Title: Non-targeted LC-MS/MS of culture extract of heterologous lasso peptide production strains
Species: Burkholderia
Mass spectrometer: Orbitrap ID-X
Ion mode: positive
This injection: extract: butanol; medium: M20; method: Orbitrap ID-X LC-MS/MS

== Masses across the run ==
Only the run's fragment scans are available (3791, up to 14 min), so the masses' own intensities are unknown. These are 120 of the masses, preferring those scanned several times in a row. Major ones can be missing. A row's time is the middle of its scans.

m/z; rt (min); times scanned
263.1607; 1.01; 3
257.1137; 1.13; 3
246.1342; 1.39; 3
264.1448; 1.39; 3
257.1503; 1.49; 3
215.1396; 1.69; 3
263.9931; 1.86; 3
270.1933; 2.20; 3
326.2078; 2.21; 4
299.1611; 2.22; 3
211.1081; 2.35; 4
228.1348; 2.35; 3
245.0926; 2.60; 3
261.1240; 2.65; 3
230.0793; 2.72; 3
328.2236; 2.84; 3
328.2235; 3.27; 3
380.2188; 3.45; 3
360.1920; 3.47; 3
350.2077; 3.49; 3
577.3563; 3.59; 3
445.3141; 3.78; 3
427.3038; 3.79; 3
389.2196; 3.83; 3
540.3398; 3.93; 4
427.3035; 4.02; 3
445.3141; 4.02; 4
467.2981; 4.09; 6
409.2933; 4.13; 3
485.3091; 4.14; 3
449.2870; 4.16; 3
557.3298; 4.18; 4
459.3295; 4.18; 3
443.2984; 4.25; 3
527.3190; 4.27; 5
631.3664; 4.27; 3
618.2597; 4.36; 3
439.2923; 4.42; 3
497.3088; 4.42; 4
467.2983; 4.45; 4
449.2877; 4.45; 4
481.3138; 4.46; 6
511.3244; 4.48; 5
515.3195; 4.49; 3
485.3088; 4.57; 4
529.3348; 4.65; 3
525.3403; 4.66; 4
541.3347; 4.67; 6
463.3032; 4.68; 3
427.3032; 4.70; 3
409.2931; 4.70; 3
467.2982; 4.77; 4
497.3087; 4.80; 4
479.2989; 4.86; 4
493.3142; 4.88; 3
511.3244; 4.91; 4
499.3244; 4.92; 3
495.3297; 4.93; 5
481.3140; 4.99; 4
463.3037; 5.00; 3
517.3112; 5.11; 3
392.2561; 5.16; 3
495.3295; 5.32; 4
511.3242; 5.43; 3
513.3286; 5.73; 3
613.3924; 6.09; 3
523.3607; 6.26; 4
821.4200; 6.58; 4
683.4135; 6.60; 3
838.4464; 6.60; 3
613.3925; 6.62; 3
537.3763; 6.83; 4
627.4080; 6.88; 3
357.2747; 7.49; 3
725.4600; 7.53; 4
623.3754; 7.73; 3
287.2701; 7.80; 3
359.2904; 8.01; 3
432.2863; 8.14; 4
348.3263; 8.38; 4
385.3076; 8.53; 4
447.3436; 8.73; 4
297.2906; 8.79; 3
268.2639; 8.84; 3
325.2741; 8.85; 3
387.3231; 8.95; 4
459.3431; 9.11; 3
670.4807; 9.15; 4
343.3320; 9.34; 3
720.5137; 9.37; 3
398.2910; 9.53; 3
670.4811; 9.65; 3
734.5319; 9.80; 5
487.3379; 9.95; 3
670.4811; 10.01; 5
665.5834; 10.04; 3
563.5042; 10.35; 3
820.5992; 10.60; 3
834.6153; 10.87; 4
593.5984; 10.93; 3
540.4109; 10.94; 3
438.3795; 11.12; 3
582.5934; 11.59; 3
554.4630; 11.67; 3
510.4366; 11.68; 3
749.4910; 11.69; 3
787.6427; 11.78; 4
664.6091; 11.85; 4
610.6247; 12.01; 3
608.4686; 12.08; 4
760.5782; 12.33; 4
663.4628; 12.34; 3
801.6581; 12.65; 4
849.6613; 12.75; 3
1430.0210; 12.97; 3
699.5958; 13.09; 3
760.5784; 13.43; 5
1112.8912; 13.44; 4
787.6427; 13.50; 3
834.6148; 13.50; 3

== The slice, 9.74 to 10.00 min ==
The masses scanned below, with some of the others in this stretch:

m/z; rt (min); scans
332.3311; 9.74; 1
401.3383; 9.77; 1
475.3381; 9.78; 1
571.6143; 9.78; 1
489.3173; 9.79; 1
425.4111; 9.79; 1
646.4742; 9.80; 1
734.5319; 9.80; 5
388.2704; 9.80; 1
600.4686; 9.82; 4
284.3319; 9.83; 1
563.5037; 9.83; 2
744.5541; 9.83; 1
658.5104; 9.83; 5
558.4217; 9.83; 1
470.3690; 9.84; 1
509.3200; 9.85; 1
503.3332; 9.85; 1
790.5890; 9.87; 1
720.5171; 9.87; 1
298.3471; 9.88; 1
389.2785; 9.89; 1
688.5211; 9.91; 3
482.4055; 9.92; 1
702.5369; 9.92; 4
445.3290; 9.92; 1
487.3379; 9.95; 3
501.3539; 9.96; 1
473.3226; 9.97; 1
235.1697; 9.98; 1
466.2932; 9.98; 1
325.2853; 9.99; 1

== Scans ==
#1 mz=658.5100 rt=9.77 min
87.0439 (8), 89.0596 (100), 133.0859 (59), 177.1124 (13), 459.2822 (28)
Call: Ion C33H72NO11+, likely [M+NH4]+ of C33H68O11; structure open. (p = 0.78). Likely class: Organooxygen compounds.
Fragment ions:
  87.0439 C4H7O2+
  89.0596 C4H9O2+
  133.0859 C6H13O3+
  177.1124 C8H17O4+
Chance of each structure for C33H68O11 [M+NH4]+:
  C13-Alcohol-10-ethoxylate, CCCCCCCCCCCCCOCCOCCOCCOCCOCCOCCOCCOCCOCCOCCO, p=0.23
  CCCCCCCCCCCC(C)OCCOCCOCCOCCOCCOCCOCCOCCOCCOCCO, p=0.20
  CC(C)CCCCCCCCCCOCCOCCOCCOCCOCCOCCOCCOCCOCCOCCO, p=0.05
  none of these, p=0.52

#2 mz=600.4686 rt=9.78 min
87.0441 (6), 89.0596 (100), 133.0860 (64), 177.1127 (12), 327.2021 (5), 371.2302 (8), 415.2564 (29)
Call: [M+NH4]+ of C30H62O10; probably Polidocanol, CCCCCCCCCCCCOCCOCCOCCOCCOCCOCCOCCOCCOCCO or a near isomer. (p = 0.86).
Fragment ions:
  87.0441 C4H7O2+
  89.0596 C4H9O2+
  133.0860 C6H13O3+
  177.1127 C8H17O4+
  327.2021 C14H31O8+

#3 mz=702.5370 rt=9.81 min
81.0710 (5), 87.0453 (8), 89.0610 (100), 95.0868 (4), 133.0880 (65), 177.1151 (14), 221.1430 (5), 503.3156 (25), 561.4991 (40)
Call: Tentative composition C35H76NO12+.

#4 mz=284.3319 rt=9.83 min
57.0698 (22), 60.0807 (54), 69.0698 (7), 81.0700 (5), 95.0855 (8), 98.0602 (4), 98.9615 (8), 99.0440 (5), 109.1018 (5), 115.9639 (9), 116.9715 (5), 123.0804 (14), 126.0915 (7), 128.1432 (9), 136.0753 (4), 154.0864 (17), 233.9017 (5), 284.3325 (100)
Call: Ion formula C19H42N+; adduct and structure open. A better scan would help confirm this. (p = 0.97).
Fragment ions:
  57.0698 C4H9+
  60.0807 C3H10N+
  69.0698 C5H9+
  128.1432 C8H18N+
  284.3325 C19H42N+ (precursor)

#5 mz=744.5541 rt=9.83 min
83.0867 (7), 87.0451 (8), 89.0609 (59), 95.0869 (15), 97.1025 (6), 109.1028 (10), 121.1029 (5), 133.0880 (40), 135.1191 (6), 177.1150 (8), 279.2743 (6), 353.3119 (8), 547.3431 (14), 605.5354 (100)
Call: Tentative composition C41H79NO8P+.

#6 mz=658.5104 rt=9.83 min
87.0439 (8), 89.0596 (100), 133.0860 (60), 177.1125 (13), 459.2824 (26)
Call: Ion C33H72NO11+, likely [M+NH4]+ of C33H68O11; structure open. (p = 0.78). Likely class: Organooxygen compounds.
Fragment ions:
  87.0439 C4H7O2+
  89.0596 C4H9O2+
  133.0860 C6H13O3+
  177.1125 C8H17O4+
Chance of each structure for C33H68O11 [M+NH4]+:
  C13-Alcohol-10-ethoxylate, CCCCCCCCCCCCCOCCOCCOCCOCCOCCOCCOCCOCCOCCOCCO, p=0.23
  CCCCCCCCCCCC(C)OCCOCCOCCOCCOCCOCCOCCOCCOCCOCCO, p=0.20
  CC(C)CCCCCCCCCCOCCOCCOCCOCCOCCOCCOCCOCCOCCOCCO, p=0.05
  none of these, p=0.52

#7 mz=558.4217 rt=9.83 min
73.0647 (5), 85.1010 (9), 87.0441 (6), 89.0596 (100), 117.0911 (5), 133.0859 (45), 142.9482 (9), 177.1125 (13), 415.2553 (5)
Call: [M+NH4]+ of C27H56O10; best candidate, uncertain: CCCCCCCCCOCCOCCOCCOCCOCCOCCOCCOCCOCCO. (p = 0.69). Likely class: Organooxygen compounds.
Fragment ions:
  73.0647 C4H9O+
  85.1010 C6H13+
  87.0441 C4H7O2+
  89.0596 C4H9O2+
  117.0911 C6H13O2+
  133.0859 C6H13O3+
  177.1125 C8H17O4+
  415.2553 C18H39O10+
Chance of each structure for C27H56O10 [M+NH4]+:
  CCCCCCCCCOCCOCCOCCOCCOCCOCCOCCOCCOCCO, p=0.69
  none of these, p=0.31

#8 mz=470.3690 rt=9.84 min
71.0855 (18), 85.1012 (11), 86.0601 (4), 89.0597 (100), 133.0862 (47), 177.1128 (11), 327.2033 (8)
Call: Tentatively CCCCCCCCCOCCOCCOCCOCCOCCOCCOCCO or a related isomer (C23H48O8, [M+NH4]+). (p = 0.52).
Fragment ions:
  71.0855 C5H11+
  85.1012 C6H13+
  89.0597 C4H9O2+
  133.0862 C6H13O3+
  177.1128 C8H17O4+
Chance of each structure for C23H48O8 [M+NH4]+:
  CCCCCCCCCOCCOCCOCCOCCOCCOCCOCCO, p=0.41
  CCC(C)CCCCCOCCOCCOCCOCCOCCOCCOCCO (in silico), p=0.03
  CC(C)CCCCCCOCCOCCOCCOCCOCCOCCOCCO (in silico), p=0.03
  none of these, p=0.53

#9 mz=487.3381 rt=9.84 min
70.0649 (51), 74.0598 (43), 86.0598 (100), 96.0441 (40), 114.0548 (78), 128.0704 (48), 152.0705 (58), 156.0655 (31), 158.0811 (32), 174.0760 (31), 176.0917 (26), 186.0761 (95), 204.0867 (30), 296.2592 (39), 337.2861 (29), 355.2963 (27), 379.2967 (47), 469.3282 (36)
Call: Tentative composition C25H47N2O7+. (p = 0.77).
Fragment ions:
  70.0649 C4H8N+
  74.0598 C3H8NO+
  86.0598 C4H8NO+
  96.0441 C5H6NO+
  114.0548 C5H8NO2+
  128.0704 C6H10NO2+
  152.0705 C8H10NO2+
  156.0655 C7H10NO3+
  158.0811 C7H12NO3+
  174.0760 C7H12NO4+
  176.0917 C7H14NO4+
  186.0761 C8H12NO4+
  204.0867 C8H14NO5+
  296.2592 C18H34NO2+
  337.2861 C20H37N2O2+
  355.2963 C20H39N2O3+
  379.2967 C22H39N2O3+
  469.3282 C25H45N2O6+ (loss of H2O)

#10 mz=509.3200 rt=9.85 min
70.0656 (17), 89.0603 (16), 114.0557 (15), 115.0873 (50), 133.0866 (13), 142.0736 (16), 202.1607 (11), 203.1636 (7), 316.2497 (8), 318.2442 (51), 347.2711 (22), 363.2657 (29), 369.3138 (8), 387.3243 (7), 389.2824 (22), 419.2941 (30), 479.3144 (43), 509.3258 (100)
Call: Low-mass fragments fit 133.0866 C6H13O3+, 115.0873 C5H11N2O+, 114.0557 C5H8NO2+, 89.0603 C4H9O2+, 70.0656 C4H8N+.

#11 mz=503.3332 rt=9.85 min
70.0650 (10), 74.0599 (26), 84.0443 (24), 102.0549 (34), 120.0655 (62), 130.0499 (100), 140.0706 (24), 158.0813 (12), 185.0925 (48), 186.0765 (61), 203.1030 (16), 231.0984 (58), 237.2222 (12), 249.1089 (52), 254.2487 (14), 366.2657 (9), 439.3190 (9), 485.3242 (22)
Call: Ion C25H47N2O8+, likely [M+H]+ of C25H46N2O8; structure open. (p = 0.99).
Fragment ions:
  70.0650 C4H8N+
  74.0599 C3H8NO+
  84.0443 C4H6NO+
  102.0549 C4H8NO2+
  120.0655 C4H10NO3+
  130.0499 C5H8NO3+
  140.0706 C7H10NO2+
  158.0813 C7H12NO3+
  185.0925 C8H13N2O3+
  186.0765 C8H12NO4+
  203.1030 C8H15N2O4+
  231.0984 C9H15N2O5+
  237.2222 C16H29O+
  249.1089 C9H17N2O6+
  254.2487 C16H32NO+
  485.3242 C25H45N2O7+ (loss of H2O)

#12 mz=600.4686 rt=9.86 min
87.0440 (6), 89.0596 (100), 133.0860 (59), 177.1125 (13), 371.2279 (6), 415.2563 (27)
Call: [M+NH4]+ of C30H62O10; probably Polidocanol, CCCCCCCCCCCCOCCOCCOCCOCCOCCOCCOCCOCCOCCO or a near isomer. (p = 0.86).
Fragment ions:
  87.0440 C4H7O2+
  89.0596 C4H9O2+
  133.0860 C6H13O3+
  177.1125 C8H17O4+
  371.2279 C16H35O9+

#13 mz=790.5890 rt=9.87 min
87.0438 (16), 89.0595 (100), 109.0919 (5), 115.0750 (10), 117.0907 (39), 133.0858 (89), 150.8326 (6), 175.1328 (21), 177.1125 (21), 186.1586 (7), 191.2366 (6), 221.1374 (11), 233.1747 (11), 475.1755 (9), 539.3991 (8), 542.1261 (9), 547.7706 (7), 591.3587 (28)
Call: Ion C39H84NO14+, likely [M+NH4]+ of C39H80O14; structure open. (p = 0.73). Likely class: Organooxygen compounds.
Fragment ions:
  87.0438 C4H7O2+
  89.0595 C4H9O2+
  115.0750 C6H11O2+
  117.0907 C6H13O2+
  133.0858 C6H13O3+
  175.1328 C9H19O3+
  177.1125 C8H17O4+
  221.1374 C10H21O5+
  233.1747 C12H25O4+
  591.3587 C26H55O14+

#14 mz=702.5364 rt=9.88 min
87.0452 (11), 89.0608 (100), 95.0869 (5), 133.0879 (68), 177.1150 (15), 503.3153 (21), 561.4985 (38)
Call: Tentative composition C35H76NO12+.

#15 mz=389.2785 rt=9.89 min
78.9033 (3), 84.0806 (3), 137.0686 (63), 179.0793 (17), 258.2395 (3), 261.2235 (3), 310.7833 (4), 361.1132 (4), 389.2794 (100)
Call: Tentative composition C21H38N2NaO3+. (p = 0.73).
Fragment ions:
  84.0806 C5H10N+
  137.0686 C5H10N2NaO+
  179.0793 C7H12N2NaO2+
  389.2794 C21H38N2NaO3+ (precursor)
Chance of each structure for C21H38N2O3 [M+Na]+:
  O=C(CCC1CCCCC1)NCC(O)CNC(=O)CCC1CCCCC1, p=0.13
  none of these, p=0.87

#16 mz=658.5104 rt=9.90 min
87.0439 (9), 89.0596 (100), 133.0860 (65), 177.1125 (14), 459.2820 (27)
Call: Ion C33H72NO11+, likely [M+NH4]+ of C33H68O11; structure open. (p = 0.78).
Fragment ions:
  87.0439 C4H7O2+
  89.0596 C4H9O2+
  133.0860 C6H13O3+
  177.1125 C8H17O4+
  459.2820 C20H43O11+
Chance of each structure for C33H68O11 [M+NH4]+:
  C13-Alcohol-10-ethoxylate, CCCCCCCCCCCCCOCCOCCOCCOCCOCCOCCOCCOCCOCCOCCO, p=0.23
  CCCCCCCCCCCC(C)OCCOCCOCCOCCOCCOCCOCCOCCOCCOCCO, p=0.20
  CC(C)CCCCCCCCCCOCCOCCOCCOCCOCCOCCOCCOCCOCCOCCO, p=0.05
  none of these, p=0.52

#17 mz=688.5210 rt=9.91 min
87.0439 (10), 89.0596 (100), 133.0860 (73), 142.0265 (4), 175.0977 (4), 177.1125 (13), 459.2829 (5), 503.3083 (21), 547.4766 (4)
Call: Ion C34H74NO12+, likely [M+NH4]+ of C34H70O12; structure open. (p = 0.89).
Fragment ions:
  87.0439 C4H7O2+
  89.0596 C4H9O2+
  133.0860 C6H13O3+
  177.1125 C8H17O4+
  503.3083 C22H47O12+
Chance of each structure for C34H70O12 [M+NH4]+:
  CCCCCCCCCCCCOCCOCCOCCOCCOCCOCCOCCOCCOCCOCCOCCO, p=0.36
  CCCCCCCCCCC(C)OCCOCCOCCOCCOCCOCCOCCOCCOCCOCCOCCO (in silico), p=0.04
  none of these, p=0.60

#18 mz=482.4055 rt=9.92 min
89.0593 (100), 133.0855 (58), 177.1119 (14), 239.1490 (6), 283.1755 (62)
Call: Ion C25H56NO7+, likely [M+NH4]+ of C25H52O7; structure open. (p = 0.88).
Fragment ions:
  239.1490 C10H23O6+
  283.1755 C12H27O7+
Chance of each structure for C25H52O7 [M+NH4]+:
  CCCCCCCCCCCCCOCCOCCOCCOCCOCCOCCO, p=0.27
  CCCCCCCCCCCC(C)OCCOCCOCCOCCOCCOCCO (in silico), p=0.08
  none of these, p=0.65

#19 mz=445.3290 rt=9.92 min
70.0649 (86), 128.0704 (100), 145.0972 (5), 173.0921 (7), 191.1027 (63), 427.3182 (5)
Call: Candidate ion formulas, none certain: C23H45N2O6+, score 0.86. If right, neutral C23H44N2O6, [M+H]+. If C23H45N2O6+: fragment formulas: 427.3182 C23H43N2O5+, 191.1027 C7H15N2O4+, 173.0921 C7H13N2O3+, 145.0972 C6H13N2O2+, 128.0704 C6H10NO2+, 70.0649 C4H8N+. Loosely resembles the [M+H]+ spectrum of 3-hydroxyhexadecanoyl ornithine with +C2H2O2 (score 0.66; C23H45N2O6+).

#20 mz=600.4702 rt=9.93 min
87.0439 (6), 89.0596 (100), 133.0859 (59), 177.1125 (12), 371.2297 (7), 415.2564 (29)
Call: [M+NH4]+ of C30H62O10; probably Polidocanol, CCCCCCCCCCCCOCCOCCOCCOCCOCCOCCOCCOCCOCCO or a near isomer. (p = 0.86).
Fragment ions:
  87.0439 C4H7O2+
  89.0596 C4H9O2+
  133.0859 C6H13O3+
  177.1125 C8H17O4+

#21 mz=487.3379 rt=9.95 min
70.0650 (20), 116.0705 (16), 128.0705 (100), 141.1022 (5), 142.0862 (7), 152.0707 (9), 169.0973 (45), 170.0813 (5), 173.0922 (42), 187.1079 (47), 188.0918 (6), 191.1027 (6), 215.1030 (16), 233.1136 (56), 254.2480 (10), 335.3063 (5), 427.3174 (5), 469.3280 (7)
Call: Ion C25H47N2O7+, likely [M+H]+ of C25H46N2O7; structure open. (p = 0.99). Likely class: Carboxylic acids and derivatives.
Fragment ions:
  70.0650 C4H8N+
  116.0705 C5H10NO2+
  128.0705 C6H10NO2+
  141.1022 C7H13N2O+
  142.0862 C7H12NO2+
  152.0707 C8H10NO2+
  169.0973 C8H13N2O2+
  170.0813 C8H12NO3+
  173.0922 C7H13N2O3+
  187.1079 C8H15N2O3+
  188.0918 C8H14NO4+
  191.1027 C7H15N2O4+
  215.1030 C9H15N2O4+
  233.1136 C9H17N2O5+
  254.2480 C16H32NO+
  335.3063 C21H39N2O+
  427.3174 C23H43N2O5+ (loss of C2H4O2)
  469.3280 C25H45N2O6+ (loss of H2O)

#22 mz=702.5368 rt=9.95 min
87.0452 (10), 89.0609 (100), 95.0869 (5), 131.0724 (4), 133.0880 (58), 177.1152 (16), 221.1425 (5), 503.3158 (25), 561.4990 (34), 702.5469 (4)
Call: Tentative composition C35H76NO12+.

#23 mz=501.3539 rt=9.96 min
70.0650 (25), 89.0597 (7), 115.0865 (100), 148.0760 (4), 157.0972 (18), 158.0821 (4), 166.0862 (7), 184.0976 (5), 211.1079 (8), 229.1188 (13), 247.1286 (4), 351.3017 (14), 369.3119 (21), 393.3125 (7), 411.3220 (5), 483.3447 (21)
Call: Ion formula C26H49N2O7+; adduct and structure open. (p = 0.94).
Fragment ions:
  70.0650 C4H8N+
  115.0865 C5H11N2O+
  148.0760 C9H10NO+
  157.0972 C7H13N2O2+
  158.0821 C7H12NO3+
  166.0862 C9H12NO2+
  184.0976 C9H14NO3+
  211.1079 C10H15N2O3+
  229.1188 C10H17N2O4+
  247.1286 C10H19N2O5+
  351.3017 C21H39N2O2+
  369.3119 C21H41N2O3+
  393.3125 C23H41N2O3+
  411.3220 C23H43N2O4+ (loss of C3H6O3)
  483.3447 C26H47N2O6+ (loss of H2O)

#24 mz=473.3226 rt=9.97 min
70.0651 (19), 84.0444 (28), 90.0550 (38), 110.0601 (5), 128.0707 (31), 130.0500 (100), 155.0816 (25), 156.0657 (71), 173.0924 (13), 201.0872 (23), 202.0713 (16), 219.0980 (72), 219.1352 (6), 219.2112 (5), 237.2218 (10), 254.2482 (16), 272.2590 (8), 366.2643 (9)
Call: Ion C24H45N2O7+, likely [M+H]+ of C24H44N2O7; structure open. (p = 0.99).
Fragment ions:
  70.0651 C4H8N+
  84.0444 C4H6NO+
  90.0550 C3H8NO2+
  110.0601 C6H8NO+
  128.0707 C6H10NO2+
  130.0500 C5H8NO3+
  155.0816 C7H11N2O2+
  156.0657 C7H10NO3+
  173.0924 C7H13N2O3+
  201.0872 C8H13N2O4+
  202.0713 C8H12NO5+
  219.0980 C8H15N2O5+
  219.2112 C16H27+
  237.2218 C16H29O+
  254.2482 C16H32NO+
  272.2590 C16H34NO2+
  366.2643 C21H36NO4+
Chance of each structure for C24H44N2O7 [M+H]+:
  CCCCCCCCCCCCCC(O)CC(=O)NC(CCC(=O)NC(C)C(=O)O)C(=O)O (in silico), p=0.11
  none of these, p=0.89

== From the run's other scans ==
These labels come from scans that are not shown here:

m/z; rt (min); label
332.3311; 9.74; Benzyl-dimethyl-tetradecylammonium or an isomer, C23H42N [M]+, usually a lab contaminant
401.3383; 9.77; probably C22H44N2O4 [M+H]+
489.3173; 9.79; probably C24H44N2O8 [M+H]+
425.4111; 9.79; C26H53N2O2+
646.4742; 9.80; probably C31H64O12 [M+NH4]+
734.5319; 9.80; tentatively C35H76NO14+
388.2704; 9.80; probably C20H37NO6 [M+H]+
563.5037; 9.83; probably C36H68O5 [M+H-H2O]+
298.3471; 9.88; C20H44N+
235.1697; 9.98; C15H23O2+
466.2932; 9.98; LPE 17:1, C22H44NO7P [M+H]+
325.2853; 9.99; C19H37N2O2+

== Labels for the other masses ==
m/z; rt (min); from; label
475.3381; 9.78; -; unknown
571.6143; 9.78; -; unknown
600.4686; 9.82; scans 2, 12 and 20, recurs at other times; likely Polidocanol or an isomer, C30H62O10 [M+NH4]+, usually a lab contaminant (perhaps background, or a peak's tail)
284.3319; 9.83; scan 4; probably C19H42N+
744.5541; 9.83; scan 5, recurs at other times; tentatively C41H79NO8P+ (perhaps background, or a peak's tail)
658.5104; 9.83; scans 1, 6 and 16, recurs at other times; probably C33H68O11 [M+NH4]+ (perhaps background, or a peak's tail)
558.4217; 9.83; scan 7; tentatively CCCCCCCCCOCCOCCOCCOCCOCCOCCOCCOCCOCCO, C27H56O10 [M+NH4]+, usually a lab contaminant
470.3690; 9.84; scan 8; tentatively CCCCCCCCCOCCOCCOCCOCCOCCOCCOCCO or an isomer, C23H48O8 [M+NH4]+, usually a lab contaminant
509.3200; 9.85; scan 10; unknown
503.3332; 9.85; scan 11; probably C25H46N2O8 [M+H]+
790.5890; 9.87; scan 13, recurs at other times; probably C39H80O14 [M+NH4]+ (perhaps background, or a peak's tail)
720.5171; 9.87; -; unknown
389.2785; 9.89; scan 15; tentatively C21H38N2NaO3+
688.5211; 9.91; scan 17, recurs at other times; probably C34H70O12 [M+NH4]+ (perhaps background, or a peak's tail)
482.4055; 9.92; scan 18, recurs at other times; probably C25H52O7 [M+NH4]+ (perhaps background, or a peak's tail)
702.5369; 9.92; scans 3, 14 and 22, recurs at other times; tentatively C35H76NO12+ (perhaps background, or a peak's tail)
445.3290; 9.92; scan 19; unknown
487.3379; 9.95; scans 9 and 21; probably C25H46N2O7 [M+H]+
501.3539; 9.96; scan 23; C26H49N2O7+
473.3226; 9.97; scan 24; probably C24H44N2O7 [M+H]+